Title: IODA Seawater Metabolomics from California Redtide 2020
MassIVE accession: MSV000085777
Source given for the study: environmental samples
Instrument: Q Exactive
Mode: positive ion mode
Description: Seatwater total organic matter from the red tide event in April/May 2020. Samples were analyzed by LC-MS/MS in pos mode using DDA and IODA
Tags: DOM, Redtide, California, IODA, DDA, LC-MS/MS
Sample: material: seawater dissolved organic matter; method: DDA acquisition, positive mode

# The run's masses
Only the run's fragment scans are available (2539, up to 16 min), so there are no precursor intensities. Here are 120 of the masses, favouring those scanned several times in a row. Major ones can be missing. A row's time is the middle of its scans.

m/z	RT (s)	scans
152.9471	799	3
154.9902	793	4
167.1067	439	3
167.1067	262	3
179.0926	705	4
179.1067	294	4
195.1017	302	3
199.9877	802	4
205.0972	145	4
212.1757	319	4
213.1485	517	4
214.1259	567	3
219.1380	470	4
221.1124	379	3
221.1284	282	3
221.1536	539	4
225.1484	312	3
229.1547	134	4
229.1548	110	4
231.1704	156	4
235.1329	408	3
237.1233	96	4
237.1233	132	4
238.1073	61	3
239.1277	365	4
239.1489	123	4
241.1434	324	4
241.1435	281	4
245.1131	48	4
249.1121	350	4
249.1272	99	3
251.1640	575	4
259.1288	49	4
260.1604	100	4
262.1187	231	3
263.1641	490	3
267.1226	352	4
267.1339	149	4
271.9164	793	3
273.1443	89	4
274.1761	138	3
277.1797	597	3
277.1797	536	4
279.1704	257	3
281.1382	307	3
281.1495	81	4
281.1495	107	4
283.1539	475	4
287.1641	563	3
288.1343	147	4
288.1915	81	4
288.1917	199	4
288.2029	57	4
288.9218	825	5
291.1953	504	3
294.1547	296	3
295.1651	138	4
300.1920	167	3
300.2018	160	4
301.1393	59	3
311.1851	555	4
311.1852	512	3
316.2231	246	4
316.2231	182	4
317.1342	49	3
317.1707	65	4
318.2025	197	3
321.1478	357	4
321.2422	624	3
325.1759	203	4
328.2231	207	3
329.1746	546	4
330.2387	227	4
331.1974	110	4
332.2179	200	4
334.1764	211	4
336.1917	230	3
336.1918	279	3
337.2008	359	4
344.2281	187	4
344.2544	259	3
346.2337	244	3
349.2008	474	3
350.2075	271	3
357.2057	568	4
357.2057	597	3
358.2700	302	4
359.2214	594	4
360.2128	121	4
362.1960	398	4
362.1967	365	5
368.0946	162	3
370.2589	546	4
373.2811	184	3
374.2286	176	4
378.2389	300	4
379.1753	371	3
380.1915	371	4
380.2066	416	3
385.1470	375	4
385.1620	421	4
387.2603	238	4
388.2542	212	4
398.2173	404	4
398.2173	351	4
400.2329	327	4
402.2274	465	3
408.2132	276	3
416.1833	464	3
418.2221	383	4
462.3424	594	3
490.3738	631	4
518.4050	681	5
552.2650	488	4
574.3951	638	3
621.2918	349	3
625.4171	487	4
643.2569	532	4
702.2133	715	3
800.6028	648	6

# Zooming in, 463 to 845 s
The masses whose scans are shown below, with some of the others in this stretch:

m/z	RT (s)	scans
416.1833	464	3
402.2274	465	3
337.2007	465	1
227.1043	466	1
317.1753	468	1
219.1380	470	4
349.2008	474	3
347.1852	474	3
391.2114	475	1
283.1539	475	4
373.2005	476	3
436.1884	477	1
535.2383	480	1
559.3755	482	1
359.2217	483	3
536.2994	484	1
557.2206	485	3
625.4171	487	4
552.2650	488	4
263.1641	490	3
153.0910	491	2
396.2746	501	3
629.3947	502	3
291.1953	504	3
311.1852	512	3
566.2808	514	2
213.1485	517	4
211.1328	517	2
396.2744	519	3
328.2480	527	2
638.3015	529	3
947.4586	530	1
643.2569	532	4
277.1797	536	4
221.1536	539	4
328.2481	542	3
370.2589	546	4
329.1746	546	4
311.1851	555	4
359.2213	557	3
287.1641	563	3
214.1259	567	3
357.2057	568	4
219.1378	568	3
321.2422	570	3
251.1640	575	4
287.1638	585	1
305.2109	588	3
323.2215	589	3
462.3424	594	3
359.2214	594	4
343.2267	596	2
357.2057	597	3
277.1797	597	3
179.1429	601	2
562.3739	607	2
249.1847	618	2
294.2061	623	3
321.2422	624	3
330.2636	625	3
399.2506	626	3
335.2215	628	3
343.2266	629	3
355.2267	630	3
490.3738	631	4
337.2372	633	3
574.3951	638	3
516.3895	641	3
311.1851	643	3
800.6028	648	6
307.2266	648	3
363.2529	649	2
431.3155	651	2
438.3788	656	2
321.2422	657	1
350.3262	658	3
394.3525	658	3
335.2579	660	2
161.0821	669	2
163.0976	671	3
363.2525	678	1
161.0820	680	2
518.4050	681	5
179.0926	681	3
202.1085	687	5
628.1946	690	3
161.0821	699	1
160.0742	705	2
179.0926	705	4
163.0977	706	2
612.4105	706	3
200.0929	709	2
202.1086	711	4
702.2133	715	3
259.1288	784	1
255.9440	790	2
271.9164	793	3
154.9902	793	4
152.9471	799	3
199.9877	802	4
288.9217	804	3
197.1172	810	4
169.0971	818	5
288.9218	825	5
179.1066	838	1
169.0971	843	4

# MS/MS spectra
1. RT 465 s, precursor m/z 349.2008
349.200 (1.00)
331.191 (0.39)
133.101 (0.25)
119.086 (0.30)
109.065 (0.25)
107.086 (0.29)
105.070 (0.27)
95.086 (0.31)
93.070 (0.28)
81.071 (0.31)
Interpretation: Ion C20H29O5+, likely [M+H]+ of C20H28O5; structure open.
Peaks: 349.200 C20H29O5+ precursor; 331.191 C20H27O4+ (loss of H2O); 119.086 C9H11+; 109.065 C7H9O+; 107.086 C8H11+; 105.070 C8H9+; 95.086 C7H11+; 93.070 C7H9+; 81.071 C6H9+

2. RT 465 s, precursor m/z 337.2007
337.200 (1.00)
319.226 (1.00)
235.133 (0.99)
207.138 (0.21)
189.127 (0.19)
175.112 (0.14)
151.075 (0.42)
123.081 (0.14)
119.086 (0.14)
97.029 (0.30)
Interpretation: Composition C19H29O5+; not identified further.
Peaks: 337.200 C19H29O5+ precursor; 235.133 C14H19O3+ (loss of C5H10O2); 207.138 C13H19O2+ (loss of C6H10O3); 189.127 C13H17O+ (loss of C6H12O4); 175.112 C12H15O+ (loss of C7H14O4); 151.075 C9H11O2+ (loss of C10H18O3); 123.081 C8H11O+; 119.086 C9H11+; 97.029 C5H5O2+

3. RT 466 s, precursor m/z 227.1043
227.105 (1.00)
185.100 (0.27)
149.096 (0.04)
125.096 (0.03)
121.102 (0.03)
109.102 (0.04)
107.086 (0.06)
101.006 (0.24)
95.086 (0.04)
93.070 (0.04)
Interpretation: Composition C13H16NaO2+; not identified further. This ion alone may not settle the call.

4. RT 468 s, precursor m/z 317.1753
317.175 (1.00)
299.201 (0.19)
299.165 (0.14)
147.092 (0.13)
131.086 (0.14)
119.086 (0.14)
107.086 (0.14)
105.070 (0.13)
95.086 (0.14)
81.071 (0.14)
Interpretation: Composition C19H25O4+; not identified further.
Peaks: 317.175 C19H25O4+ precursor; 299.165 C19H23O3+ (loss of H2O); 119.086 C9H11+ (loss of C10H14O4); 107.086 C8H11+; 105.070 C8H9+; 95.086 C7H11+; 81.071 C6H9+

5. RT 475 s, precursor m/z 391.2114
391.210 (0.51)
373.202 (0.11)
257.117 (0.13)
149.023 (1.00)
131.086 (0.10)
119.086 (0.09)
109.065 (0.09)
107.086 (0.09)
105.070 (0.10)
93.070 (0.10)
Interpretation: Composition C22H31O6+; not identified further. This scan alone may not settle the call.
Peaks: 391.210 C22H31O6+ precursor; 373.202 C22H29O5+ (loss of H2O); 257.117 C16H17O3+ (loss of C6H14O3); 149.023 C8H5O3+; 119.086 C9H11+; 109.065 C7H9O+; 107.086 C8H11+; 105.070 C8H9+; 93.070 C7H9+

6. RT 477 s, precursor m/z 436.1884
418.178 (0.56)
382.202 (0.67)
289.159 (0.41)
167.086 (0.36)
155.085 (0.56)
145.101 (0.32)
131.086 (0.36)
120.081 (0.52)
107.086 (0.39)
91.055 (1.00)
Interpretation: Precursor loses H2O to 418.178. Fragments with one fitting formula: 155.085 C12H11+, 120.081 C8H10N+, 107.086 C8H11+, 91.055 C7H7+. Commonly read as 120.081 (phenylalanine immonium), 91.055 (benzyl or tropylium), though other structures fit.

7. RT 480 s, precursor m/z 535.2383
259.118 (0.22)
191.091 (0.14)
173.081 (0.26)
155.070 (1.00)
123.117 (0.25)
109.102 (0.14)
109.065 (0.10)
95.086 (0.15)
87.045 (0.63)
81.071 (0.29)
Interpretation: Likely CC(O)CC(=O)OC(C)CC(=O)OC(C)CC(=O)OC(C)CC(=O)OC(C)CC(=O)OC(C)CC(=O)O (C24H38O13, [M+H]+).
Peaks: 259.118 C12H19O6+; 191.091 C8H15O5+; 173.081 C8H13O4+; 155.070 C8H11O3+; 123.117 C9H15+; 109.102 C8H13+; 109.065 C7H9O+; 95.086 C7H11+; 87.045 C4H7O2+; 81.071 C6H9+
Structure candidates for C24H38O13 [M+H]+, most likely first: CC(O)CC(=O)OC(C)CC(=O)OC(C)CC(=O)OC(C)CC(=O)OC(C)CC(=O)OC(C)CC(=O)O 0.70; not listed 0.30

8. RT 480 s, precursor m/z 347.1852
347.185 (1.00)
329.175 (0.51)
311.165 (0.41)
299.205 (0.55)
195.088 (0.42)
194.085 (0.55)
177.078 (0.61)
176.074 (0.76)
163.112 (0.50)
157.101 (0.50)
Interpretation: Best ion formula, uncertain: C20H27O5+.
Peaks: 347.185 C20H27O5+ precursor; 329.175 C20H25O4+ (loss of H2O); 311.165 C20H23O3+ (loss of 2 H2O); 163.112 C11H15O+ (loss of C9H12O4); 157.101 C12H13+ (loss of C8H14O5)

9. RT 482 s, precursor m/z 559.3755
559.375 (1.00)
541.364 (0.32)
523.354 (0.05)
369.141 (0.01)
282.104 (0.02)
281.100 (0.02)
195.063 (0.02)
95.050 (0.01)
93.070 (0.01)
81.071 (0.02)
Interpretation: Best ion formula, uncertain: C32H51N2O6+.
Peaks: 559.375 C32H51N2O6+ precursor; 541.364 C32H49N2O5+ (loss of H2O); 523.354 C32H47N2O4+ (loss of 2 H2O); 95.050 C6H7O+; 93.070 C7H9+; 81.071 C6H9+

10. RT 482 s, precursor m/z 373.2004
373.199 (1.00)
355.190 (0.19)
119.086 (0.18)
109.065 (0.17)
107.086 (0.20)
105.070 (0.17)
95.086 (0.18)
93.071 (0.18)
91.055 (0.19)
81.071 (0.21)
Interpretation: Composition C22H29O5+; not identified further. This scan alone may not settle the call.
Peaks: 373.199 C22H29O5+ precursor; 355.190 C22H27O4+ (loss of H2O); 119.086 C9H11+; 109.065 C7H9O+; 107.086 C8H11+; 105.070 C8H9+; 95.086 C7H11+; 93.071 C7H9+; 91.055 C7H7+; 81.071 C6H9+
Structure candidates for C22H28O5 [M+H]+, most likely first: meprednisone, CC1CC2C3CCC4=CC(=O)C=CC4(C)C3C(=O)CC2(C)C1(O)C(=O)CO 0.11; not listed 0.89

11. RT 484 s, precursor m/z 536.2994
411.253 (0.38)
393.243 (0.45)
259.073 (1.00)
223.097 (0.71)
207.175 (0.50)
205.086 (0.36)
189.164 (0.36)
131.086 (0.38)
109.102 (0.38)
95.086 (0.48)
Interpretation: Fragments with one fitting formula: 109.102 C8H13+, 95.086 C7H11+.

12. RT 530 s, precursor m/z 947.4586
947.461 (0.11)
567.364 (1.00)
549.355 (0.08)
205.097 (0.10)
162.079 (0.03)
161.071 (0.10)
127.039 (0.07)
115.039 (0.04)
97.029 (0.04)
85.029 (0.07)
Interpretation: Fragments with one fitting formula: 127.039 C6H7O3+, 85.029 C4H5O2+.

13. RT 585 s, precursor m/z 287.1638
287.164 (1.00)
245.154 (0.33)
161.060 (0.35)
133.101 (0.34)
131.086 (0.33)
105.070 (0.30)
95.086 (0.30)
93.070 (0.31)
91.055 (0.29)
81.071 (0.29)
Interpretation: Composition C18H23O3+; not identified further.
Peaks: 287.164 C18H23O3+ precursor; 245.154 C16H21O2+ (loss of C2H2O); 161.060 C10H9O2+ (loss of C8H14O); 105.070 C8H9+ (loss of C10H14O3); 95.086 C7H11+ (loss of C11H12O3); 93.070 C7H9+ (loss of C11H14O3); 91.055 C7H7+ (loss of C11H16O3); 81.071 C6H9+

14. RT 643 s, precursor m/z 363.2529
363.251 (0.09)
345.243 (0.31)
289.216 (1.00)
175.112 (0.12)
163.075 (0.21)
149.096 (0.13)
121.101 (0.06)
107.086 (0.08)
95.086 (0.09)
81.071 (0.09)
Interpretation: Composition C22H35O4+; not identified further.
Peaks: 363.251 C22H35O4+ precursor; 345.243 C22H33O3+ (loss of H2O); 289.216 C19H29O2+ (loss of C3H6O2); 175.112 C12H15O+ (loss of C10H20O3); 163.075 C10H11O2+; 149.096 C10H13O+; 107.086 C8H11+; 95.086 C7H11+; 81.071 C6H9+

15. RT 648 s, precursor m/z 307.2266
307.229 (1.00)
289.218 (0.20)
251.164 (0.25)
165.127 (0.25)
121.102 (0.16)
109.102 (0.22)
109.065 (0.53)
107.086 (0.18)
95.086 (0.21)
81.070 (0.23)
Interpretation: Composition C19H31O3+; not identified further.
Peaks: 307.229 C19H31O3+ precursor; 251.164 C15H23O3+ (loss of C4H8); 165.127 C11H17O+ (loss of C8H14O2); 109.102 C8H13+ (loss of C11H18O3); 109.065 C7H9O+ (loss of C12H22O2); 107.086 C8H11+; 95.086 C7H11+; 81.070 C6H9+

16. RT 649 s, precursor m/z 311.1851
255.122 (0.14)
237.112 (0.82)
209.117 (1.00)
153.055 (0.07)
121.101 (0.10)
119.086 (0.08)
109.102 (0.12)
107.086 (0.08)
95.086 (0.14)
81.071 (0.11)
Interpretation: Composition C17H27O5+; not identified further.
Peaks: 237.112 C13H17O4+ (loss of C4H10O); 209.117 C12H17O3+ (loss of C5H10O2); 153.055 C8H9O3+ (loss of C9H18O2); 119.086 C9H11+ (loss of C8H16O5); 109.102 C8H13+; 107.086 C8H11+; 95.086 C7H11+; 81.071 C6H9+

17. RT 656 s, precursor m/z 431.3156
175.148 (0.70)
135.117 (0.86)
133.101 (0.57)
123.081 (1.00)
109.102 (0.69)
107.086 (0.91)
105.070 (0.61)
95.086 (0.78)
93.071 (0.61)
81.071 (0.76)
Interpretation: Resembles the [M+H]+ spectrum of terpestacin (CC1=CCC2(C)C(=O)C(=O)C(=C(C)CO)C2CCC(C)C(O)CCC(C)=CCC1, m/z 403.2843); the precursor differs by +C2H4. Likely C27H42O4, observed as [M+H]+. The formula is firmer than the structure.
Peaks: 175.148 C13H19+; 135.117 C10H15+; 123.081 C8H11O+; 109.102 C8H13+; 107.086 C8H11+; 105.070 C8H9+; 95.086 C7H11+; 93.071 C7H9+; 81.071 C6H9+

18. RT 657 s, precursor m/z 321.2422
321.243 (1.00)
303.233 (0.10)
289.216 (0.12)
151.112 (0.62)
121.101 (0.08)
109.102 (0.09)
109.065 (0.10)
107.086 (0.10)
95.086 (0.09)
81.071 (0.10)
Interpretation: Composition C20H33O3+; not identified further.
Peaks: 321.243 C20H33O3+ precursor; 303.233 C20H31O2+ (loss of H2O); 289.216 C19H29O2+ (loss of CH4O); 151.112 C10H15O+ (loss of C10H18O2); 109.102 C8H13+; 109.065 C7H9O+; 107.086 C8H11+; 95.086 C7H11+; 81.071 C6H9+
Structure candidates for C20H32O3 [M+H]+, most likely first: 11-(3,4-dimethyl-5-propylfuran-2-yl)undec-10-enoic acid, CCCc1oc(C=CCCCCCCCCC(=O)O)c(C)c1C 0.14; not listed 0.86

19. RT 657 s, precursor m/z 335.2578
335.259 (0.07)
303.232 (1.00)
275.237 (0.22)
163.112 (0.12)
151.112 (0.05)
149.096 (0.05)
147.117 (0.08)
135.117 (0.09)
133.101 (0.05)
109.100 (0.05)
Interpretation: Ion C21H35O3+, likely [M+H]+ of C21H34O3; structure open.
Peaks: 335.259 C21H35O3+ precursor; 303.232 C20H31O2+ (loss of CH4O); 275.237 C19H31O+ (loss of C2H4O2); 163.112 C11H15O+ (loss of C10H20O2); 151.112 C10H15O+ (loss of C11H20O2); 149.096 C10H13O+ (loss of C11H22O2); 147.117 C11H15+ (loss of C10H20O3); 135.117 C10H15+

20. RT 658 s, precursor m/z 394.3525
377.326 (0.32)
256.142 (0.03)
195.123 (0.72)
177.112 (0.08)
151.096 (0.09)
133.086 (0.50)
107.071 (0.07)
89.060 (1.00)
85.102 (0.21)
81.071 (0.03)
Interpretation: Ion C21H48NO5+, likely [M+NH4]+ of C21H44O5; structure open.
Peaks: 377.326 C21H45O5+ (loss of NH3); 195.123 C8H19O5+ (loss of C13H29N); 151.096 C6H15O4+; 107.071 C4H11O3+; 85.102 C6H13+
Structure candidates for C21H44O5 [M+NH4]+, most likely first: 2-[2-[2-(2-tridecoxyethoxy)ethoxy]ethoxy]ethanol, CCCCCCCCCCCCCOCCOCCOCCOCCO 0.13; 2-[2-[2-(2-tridecan-7-yloxyethoxy)ethoxy]ethoxy]ethanol, CCCCCCC(CCCCCC)OCCOCCOCCOCCO 0.06; CCCCCCCCCCCC(C)OCCOCCOCCOCCO (in silico) 0.04; not listed 0.77

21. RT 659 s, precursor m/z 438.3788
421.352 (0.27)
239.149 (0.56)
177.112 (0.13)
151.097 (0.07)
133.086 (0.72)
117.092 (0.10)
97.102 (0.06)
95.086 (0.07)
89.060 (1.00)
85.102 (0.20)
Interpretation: Ion C23H52NO6+, likely [M+NH4]+ of C23H48O6; structure open. Likely class: Organooxygen compounds.
Peaks: 421.352 C23H49O6+ (loss of NH3); 239.149 C10H23O6+ (loss of C13H29N); 151.097 C6H15O4+; 117.092 C6H13O2+; 97.102 C7H13+; 95.086 C7H11+; 85.102 C6H13+

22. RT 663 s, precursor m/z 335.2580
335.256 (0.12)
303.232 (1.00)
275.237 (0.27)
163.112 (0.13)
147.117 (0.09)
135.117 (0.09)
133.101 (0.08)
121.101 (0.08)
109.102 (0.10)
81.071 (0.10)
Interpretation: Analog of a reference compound (CC1=C(CCC(C)CC(=O)O)C2(C)CCCC(C)(C)C2C(=O)C1); mass difference +14.0157, +CH2. That gives C21H34O3 ([M+H]+). The formula is firmer than the structure.
Peaks: 335.256 C21H35O3+ precursor; 303.232 C20H31O2+ (loss of CH4O); 275.237 C19H31O+ (loss of C2H4O2); 163.112 C11H15O+ (loss of C10H20O2); 147.117 C11H15+ (loss of C10H20O3); 135.117 C10H15+; 109.102 C8H13+; 81.071 C6H9+

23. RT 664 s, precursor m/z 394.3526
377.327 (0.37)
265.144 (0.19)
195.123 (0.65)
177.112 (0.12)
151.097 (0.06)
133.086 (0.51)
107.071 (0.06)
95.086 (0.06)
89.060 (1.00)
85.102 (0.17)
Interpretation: Ion C21H48NO5+, likely [M+NH4]+ of C21H44O5; structure open. Likely class: Organooxygen compounds.
Peaks: 377.327 C21H45O5+ (loss of NH3); 195.123 C8H19O5+ (loss of C13H29N); 151.097 C6H15O4+; 107.071 C4H11O3+; 95.086 C7H11+; 85.102 C6H13+
Structure candidates for C21H44O5 [M+NH4]+, most likely first: 2-[2-[2-(2-tridecoxyethoxy)ethoxy]ethoxy]ethanol, CCCCCCCCCCCCCOCCOCCOCCOCCO 0.13; 2-[2-[2-(2-tridecan-7-yloxyethoxy)ethoxy]ethoxy]ethanol, CCCCCCC(CCCCCC)OCCOCCOCCOCCO 0.06; CCCCCCCCCCCC(C)OCCOCCOCCOCCO (in silico) 0.04; not listed 0.77

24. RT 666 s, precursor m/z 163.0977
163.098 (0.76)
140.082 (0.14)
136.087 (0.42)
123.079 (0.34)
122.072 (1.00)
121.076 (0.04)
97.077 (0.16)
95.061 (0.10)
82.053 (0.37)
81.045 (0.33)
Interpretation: Composition C8H11N4+; not identified further.
Peaks: 163.098 C8H11N4+ precursor; 136.087 C7H10N3+ (loss of HCN); 123.079 C6H9N3+•; 122.072 C6H8N3+ (loss of C2H3N); 121.076 C7H9N2+ (loss of CH2N2); 97.077 C5H9N2+ (loss of C3H2N2); 95.061 C5H7N2+ (loss of C3H4N2); 81.045 C4H5N2+ (loss of C4H6N2)

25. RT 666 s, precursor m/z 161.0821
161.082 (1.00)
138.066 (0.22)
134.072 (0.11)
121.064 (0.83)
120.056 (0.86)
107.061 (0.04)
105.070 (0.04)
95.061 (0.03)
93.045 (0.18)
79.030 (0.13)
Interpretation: Composition C8H9N4+; not identified further.
Peaks: 161.082 C8H9N4+ precursor; 134.072 C7H8N3+ (loss of HCN); 121.064 C6H7N3+•; 120.056 C6H6N3+ (loss of C2H3N); 107.061 C6H7N2+ (loss of C2H2N2); 93.045 C5H5N2+ (loss of C3H4N2); 79.030 C4H3N2+ (loss of C4H6N2)

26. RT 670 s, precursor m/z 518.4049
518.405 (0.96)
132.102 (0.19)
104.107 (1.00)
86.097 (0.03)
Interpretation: Composition C28H56NO7+; not identified further.
Peaks: 518.405 C28H56NO7+ precursor; 132.102 C6H14NO2+; 104.107 C5H14NO+

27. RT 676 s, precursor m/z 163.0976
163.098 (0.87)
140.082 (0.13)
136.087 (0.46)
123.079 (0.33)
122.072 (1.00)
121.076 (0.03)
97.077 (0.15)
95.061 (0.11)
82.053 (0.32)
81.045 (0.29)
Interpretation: Composition C8H11N4+; not identified further.
Peaks: 163.098 C8H11N4+ precursor; 136.087 C7H10N3+ (loss of HCN); 123.079 C6H9N3+•; 122.072 C6H8N3+ (loss of C2H3N); 97.077 C5H9N2+ (loss of C3H2N2); 95.061 C5H7N2+ (loss of C3H4N2); 81.045 C4H5N2+ (loss of C4H6N2)

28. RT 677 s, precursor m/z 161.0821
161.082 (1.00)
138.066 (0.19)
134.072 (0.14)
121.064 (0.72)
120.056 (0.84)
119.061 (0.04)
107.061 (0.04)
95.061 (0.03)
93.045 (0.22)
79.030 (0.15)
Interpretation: Composition C8H9N4+; not identified further.
Peaks: 161.082 C8H9N4+ precursor; 134.072 C7H8N3+ (loss of HCN); 121.064 C6H7N3+•; 120.056 C6H6N3+ (loss of C2H3N); 119.061 C7H7N2+ (loss of CH2N2); 107.061 C6H7N2+ (loss of C2H2N2); 93.045 C5H5N2+ (loss of C3H4N2); 79.030 C4H3N2+ (loss of C4H6N2)

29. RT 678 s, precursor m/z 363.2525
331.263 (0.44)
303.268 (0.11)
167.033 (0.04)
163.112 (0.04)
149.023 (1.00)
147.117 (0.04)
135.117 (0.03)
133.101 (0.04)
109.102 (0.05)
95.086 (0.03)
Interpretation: Composition C22H35O4+; not identified further.
Peaks: 149.023 C8H5O3+; 147.117 C11H15+; 109.102 C8H13+

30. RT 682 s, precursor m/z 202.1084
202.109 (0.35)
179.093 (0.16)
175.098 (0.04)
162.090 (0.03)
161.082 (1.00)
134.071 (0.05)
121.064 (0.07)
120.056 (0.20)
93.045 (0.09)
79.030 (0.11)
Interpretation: Composition C10H12N5+; not identified further.
Peaks: 202.109 C10H12N5+ precursor; 161.082 C8H9N4+ (loss of C2H3N); 134.071 C7H8N3+ (loss of C3H4N2); 120.056 C6H6N3+ (loss of C4H6N2); 93.045 C5H5N2+ (loss of C5H7N3); 79.030 C4H3N2+ (loss of C6H9N3)

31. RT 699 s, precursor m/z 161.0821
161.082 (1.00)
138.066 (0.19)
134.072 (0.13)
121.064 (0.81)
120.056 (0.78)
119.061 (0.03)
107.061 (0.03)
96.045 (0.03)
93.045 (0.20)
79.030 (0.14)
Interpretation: Composition C8H9N4+; not identified further.
Peaks: 161.082 C8H9N4+ precursor; 134.072 C7H8N3+ (loss of HCN); 121.064 C6H7N3+•; 120.056 C6H6N3+ (loss of C2H3N); 107.061 C6H7N2+ (loss of C2H2N2); 93.045 C5H5N2+ (loss of C3H4N2); 79.030 C4H3N2+ (loss of C4H6N2)

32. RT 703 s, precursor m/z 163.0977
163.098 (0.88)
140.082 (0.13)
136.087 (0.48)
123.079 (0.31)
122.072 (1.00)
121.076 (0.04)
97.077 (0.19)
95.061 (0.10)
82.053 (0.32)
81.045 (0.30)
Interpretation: Composition C8H11N4+; not identified further.
Peaks: 163.098 C8H11N4+ precursor; 136.087 C7H10N3+ (loss of HCN); 123.079 C6H9N3+•; 122.072 C6H8N3+ (loss of C2H3N); 97.077 C5H9N2+ (loss of C3H2N2); 95.061 C5H7N2+ (loss of C3H4N2); 81.045 C4H5N2+ (loss of C4H6N2)

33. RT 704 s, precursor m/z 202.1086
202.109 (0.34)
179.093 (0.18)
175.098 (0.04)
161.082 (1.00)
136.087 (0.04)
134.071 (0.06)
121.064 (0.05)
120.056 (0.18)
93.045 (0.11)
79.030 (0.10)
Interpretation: Composition C10H12N5+; not identified further.
Peaks: 202.109 C10H12N5+ precursor; 161.082 C8H9N4+ (loss of C2H3N); 134.071 C7H8N3+ (loss of C3H4N2); 120.056 C6H6N3+ (loss of C4H6N2); 93.045 C5H5N2+ (loss of C5H7N3); 79.030 C4H3N2+ (loss of C6H9N3)

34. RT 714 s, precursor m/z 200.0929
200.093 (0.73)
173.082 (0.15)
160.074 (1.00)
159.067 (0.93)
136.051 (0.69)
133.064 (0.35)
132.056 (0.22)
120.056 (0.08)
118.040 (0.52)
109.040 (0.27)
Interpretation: Composition C10H10N5+; not identified further.
Peaks: 200.093 C10H10N5+ precursor; 173.082 C9H9N4+ (loss of HCN); 160.074 C8H8N4+•; 159.067 C8H7N4+ (loss of C2H3N); 133.064 C7H7N3+•; 132.056 C7H6N3+ (loss of C3H4N2); 120.056 C6H6N3+ (loss of C4H4N2); 118.040 C6H4N3+ (loss of C4H6N2)

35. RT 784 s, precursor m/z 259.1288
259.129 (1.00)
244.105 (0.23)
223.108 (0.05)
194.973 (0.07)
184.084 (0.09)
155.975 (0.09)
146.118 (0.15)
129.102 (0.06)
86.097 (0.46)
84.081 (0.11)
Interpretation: Ion C11H19N2O5+, likely [M+H]+ of C11H18N2O5; structure open.
Peaks: 259.129 C11H19N2O5+ precursor; 244.105 C10H16N2O5+•; 223.108 C11H15N2O3+ (loss of 2 H2O); 184.084 C8H12N2O3+•; 146.118 C7H16NO2+ (loss of C4H3NO3); 129.102 C6H13N2O+ (loss of C5H6O4); 86.097 C5H12N+ (loss of C6H7NO5); 84.081 C5H10N+ (loss of C6H9NO5)

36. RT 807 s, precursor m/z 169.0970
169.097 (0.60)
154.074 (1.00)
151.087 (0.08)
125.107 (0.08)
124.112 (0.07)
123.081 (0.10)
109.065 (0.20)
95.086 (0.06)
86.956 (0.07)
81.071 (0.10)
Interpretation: Ion C8H13N2O2+, likely [M+H]+ of C8H12N2O2; structure open.
Peaks: 169.097 C8H13N2O2+ precursor; 154.074 C7H10N2O2+•; 151.087 C8H11N2O+ (loss of H2O); 125.107 C7H13N2+ (loss of CO2); 109.065 C7H9O+ (loss of CH4N2O); 95.086 C7H11+ (loss of CH2N2O2); 81.071 C6H9+ (loss of C2H4N2O2)

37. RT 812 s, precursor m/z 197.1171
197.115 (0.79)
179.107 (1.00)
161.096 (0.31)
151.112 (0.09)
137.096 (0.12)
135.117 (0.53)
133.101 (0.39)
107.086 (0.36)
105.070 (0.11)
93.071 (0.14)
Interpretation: Neutral formula C11H16O3 ([M+H]+); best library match Loliolide, SMILES OC1CC(C)(C)C2=CC(=O)OC2(C)C1.
Peaks: 179.107 C11H15O2+ (loss of H2O); 161.096 C11H13O+ (loss of 2 H2O); 151.112 C10H15O+ (loss of CH2O2); 137.096 C9H13O+ (loss of C2H4O2); 135.117 C10H15+ (loss of CH2O3); 107.086 C8H11+ (loss of C3H6O3); 105.070 C8H9+ (loss of C3H8O3); 93.071 C7H9+ (loss of C4H8O3)

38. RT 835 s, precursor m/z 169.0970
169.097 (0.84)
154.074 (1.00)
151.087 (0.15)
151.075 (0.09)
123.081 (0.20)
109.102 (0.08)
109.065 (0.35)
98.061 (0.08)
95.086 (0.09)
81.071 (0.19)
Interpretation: Ion C8H13N2O2+, likely [M+H]+ of C8H12N2O2; structure open.
Peaks: 169.097 C8H13N2O2+ precursor; 154.074 C7H10N2O2+•; 151.087 C8H11N2O+ (loss of H2O); 109.065 C7H9O+ (loss of CH4N2O); 98.061 C5H8NO+ (loss of C3H5NO); 95.086 C7H11+ (loss of CH2N2O2); 81.071 C6H9+ (loss of C2H4N2O2)

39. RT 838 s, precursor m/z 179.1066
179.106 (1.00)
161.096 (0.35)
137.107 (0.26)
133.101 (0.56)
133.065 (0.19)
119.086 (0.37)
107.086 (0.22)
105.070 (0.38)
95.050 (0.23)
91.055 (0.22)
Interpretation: Composition C11H15O2+; not identified further.
Peaks: 179.106 C11H15O2+ precursor; 161.096 C11H13O+ (loss of H2O); 133.065 C9H9O+ (loss of C2H6O); 119.086 C9H11+ (loss of C2H4O2); 107.086 C8H11+ (loss of C3H4O2); 105.070 C8H9+ (loss of C3H6O2); 95.050 C6H7O+ (loss of C5H8O); 91.055 C7H7+ (loss of C4H8O2)

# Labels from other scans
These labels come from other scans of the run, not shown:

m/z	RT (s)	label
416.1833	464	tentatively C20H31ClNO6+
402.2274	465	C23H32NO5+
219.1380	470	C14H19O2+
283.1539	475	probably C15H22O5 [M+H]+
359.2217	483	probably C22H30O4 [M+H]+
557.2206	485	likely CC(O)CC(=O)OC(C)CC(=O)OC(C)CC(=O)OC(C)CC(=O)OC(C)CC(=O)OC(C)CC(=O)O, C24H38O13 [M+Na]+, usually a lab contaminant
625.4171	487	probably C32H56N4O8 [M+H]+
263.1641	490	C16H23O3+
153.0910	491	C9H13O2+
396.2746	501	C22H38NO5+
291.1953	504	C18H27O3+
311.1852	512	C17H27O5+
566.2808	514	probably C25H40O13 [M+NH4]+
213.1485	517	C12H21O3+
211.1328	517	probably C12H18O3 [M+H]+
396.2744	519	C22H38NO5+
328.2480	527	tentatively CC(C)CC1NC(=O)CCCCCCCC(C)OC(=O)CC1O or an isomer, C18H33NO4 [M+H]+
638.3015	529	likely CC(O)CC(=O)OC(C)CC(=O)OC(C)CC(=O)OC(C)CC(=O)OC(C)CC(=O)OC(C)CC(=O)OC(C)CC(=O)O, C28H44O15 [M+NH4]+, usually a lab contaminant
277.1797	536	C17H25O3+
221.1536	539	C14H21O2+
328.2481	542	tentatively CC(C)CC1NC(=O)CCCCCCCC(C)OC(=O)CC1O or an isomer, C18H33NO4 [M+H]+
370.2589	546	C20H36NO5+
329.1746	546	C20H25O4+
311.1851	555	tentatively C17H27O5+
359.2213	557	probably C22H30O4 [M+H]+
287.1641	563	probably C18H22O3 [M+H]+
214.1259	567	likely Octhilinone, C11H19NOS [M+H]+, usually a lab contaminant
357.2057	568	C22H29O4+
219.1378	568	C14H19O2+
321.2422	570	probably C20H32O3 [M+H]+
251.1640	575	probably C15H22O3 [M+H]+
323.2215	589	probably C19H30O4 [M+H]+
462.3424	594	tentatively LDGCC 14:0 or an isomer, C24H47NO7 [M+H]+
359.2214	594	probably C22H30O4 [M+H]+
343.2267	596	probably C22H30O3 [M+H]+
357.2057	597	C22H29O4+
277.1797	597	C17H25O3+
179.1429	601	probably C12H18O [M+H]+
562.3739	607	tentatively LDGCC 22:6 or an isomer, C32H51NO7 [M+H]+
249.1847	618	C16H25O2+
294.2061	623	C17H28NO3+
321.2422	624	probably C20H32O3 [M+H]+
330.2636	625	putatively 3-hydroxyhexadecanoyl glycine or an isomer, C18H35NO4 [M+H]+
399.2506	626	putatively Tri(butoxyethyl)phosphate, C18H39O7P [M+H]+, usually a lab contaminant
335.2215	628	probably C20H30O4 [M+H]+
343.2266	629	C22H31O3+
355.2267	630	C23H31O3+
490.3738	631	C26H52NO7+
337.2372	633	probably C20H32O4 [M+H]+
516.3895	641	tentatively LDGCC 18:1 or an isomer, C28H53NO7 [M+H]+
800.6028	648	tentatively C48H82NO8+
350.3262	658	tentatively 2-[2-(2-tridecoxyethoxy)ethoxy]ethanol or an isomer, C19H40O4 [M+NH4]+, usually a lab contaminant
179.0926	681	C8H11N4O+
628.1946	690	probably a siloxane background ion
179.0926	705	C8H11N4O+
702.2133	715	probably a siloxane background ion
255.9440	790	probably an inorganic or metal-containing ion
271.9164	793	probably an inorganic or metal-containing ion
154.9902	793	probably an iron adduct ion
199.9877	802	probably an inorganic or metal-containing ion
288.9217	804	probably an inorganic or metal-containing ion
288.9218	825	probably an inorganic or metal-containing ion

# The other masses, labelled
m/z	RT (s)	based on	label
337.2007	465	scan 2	C19H29O5+
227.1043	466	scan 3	probably C13H16NaO2+
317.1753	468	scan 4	C19H25O4+
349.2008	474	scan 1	probably C20H28O5 [M+H]+
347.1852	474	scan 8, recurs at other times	tentatively C20H27O5+ (perhaps background, or a peak's tail)
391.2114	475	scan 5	probably C22H31O6+
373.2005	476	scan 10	probably C22H29O5+
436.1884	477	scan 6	unknown
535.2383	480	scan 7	likely CC(O)CC(=O)OC(C)CC(=O)OC(C)CC(=O)OC(C)CC(=O)OC(C)CC(=O)OC(C)CC(=O)O, C24H38O13 [M+H]+, usually a lab contaminant
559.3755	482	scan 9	tentatively C32H51N2O6+
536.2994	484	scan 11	unknown
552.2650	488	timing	probably [M+NH4]+ of the molecule that gives 557.2206 (C24H38O13), usually a lab contaminant
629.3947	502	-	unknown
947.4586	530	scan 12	unknown
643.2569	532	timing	probably [M+Na]+ of the molecule that gives 638.3015 (C28H44O15), usually a lab contaminant
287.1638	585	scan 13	C18H23O3+
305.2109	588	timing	probably [M+H-H2O]+ of the molecule that gives 323.2215 (C19H30O4)
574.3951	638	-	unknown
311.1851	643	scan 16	C17H27O5+
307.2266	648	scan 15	C19H31O3+
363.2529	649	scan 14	C22H35O4+
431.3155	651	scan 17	probably C27H42O4 [M+H]+
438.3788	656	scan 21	probably C23H48O6 [M+NH4]+
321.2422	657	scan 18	C20H33O3+
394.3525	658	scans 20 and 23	probably C21H44O5 [M+NH4]+
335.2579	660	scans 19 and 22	probably C21H34O3 [M+H]+
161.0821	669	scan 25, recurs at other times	C8H9N4+ (perhaps background, or a peak's tail)
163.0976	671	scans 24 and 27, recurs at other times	C8H11N4+ (perhaps background, or a peak's tail)
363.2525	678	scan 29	C22H35O4+
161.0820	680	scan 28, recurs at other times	C8H9N4+ (perhaps background, or a peak's tail)
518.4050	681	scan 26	C28H56NO7+
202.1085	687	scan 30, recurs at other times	C10H12N5+ (perhaps background, or a peak's tail)
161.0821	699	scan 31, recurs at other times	C8H9N4+ (perhaps background, or a peak's tail)
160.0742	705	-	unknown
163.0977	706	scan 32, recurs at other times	C8H11N4+ (perhaps background, or a peak's tail)
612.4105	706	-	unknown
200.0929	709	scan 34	C10H10N5+
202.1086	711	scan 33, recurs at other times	C10H12N5+ (perhaps background, or a peak's tail)
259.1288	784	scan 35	probably C11H18N2O5 [M+H]+
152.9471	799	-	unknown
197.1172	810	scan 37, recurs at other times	putatively Loliolide, C11H16O3 [M+H]+ (perhaps background, or a peak's tail)
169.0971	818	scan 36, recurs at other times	probably C8H12N2O2 [M+H]+ (perhaps background, or a peak's tail)
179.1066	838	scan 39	C11H15O2+
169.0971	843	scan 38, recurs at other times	probably C8H12N2O2 [M+H]+ (perhaps background, or a peak's tail)

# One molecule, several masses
- At 485 s, 2 masses probably come from one molecule, likely CC(O)CC(=O)OC(C)CC(=O)OC(C)CC(=O)OC(C)CC(=O)OC(C)CC(=O)OC(C)CC(=O)O (C24H38O13), usually a lab contaminant: 557.2206 [M+Na]+ and 552.2650 [M+NH4]+.
- At 529 s, 2 masses probably come from one molecule, likely CC(O)CC(=O)OC(C)CC(=O)OC(C)CC(=O)OC(C)CC(=O)OC(C)CC(=O)OC(C)CC(=O)OC(C)CC(=O)O (C28H44O15), usually a lab contaminant: 638.3015 [M+NH4]+ and 643.2569 [M+Na]+.
- At 589 s, 2 masses probably come from one molecule, C19H30O4: 323.2215 [M+H]+ and 305.2109 [M+H-H2O]+.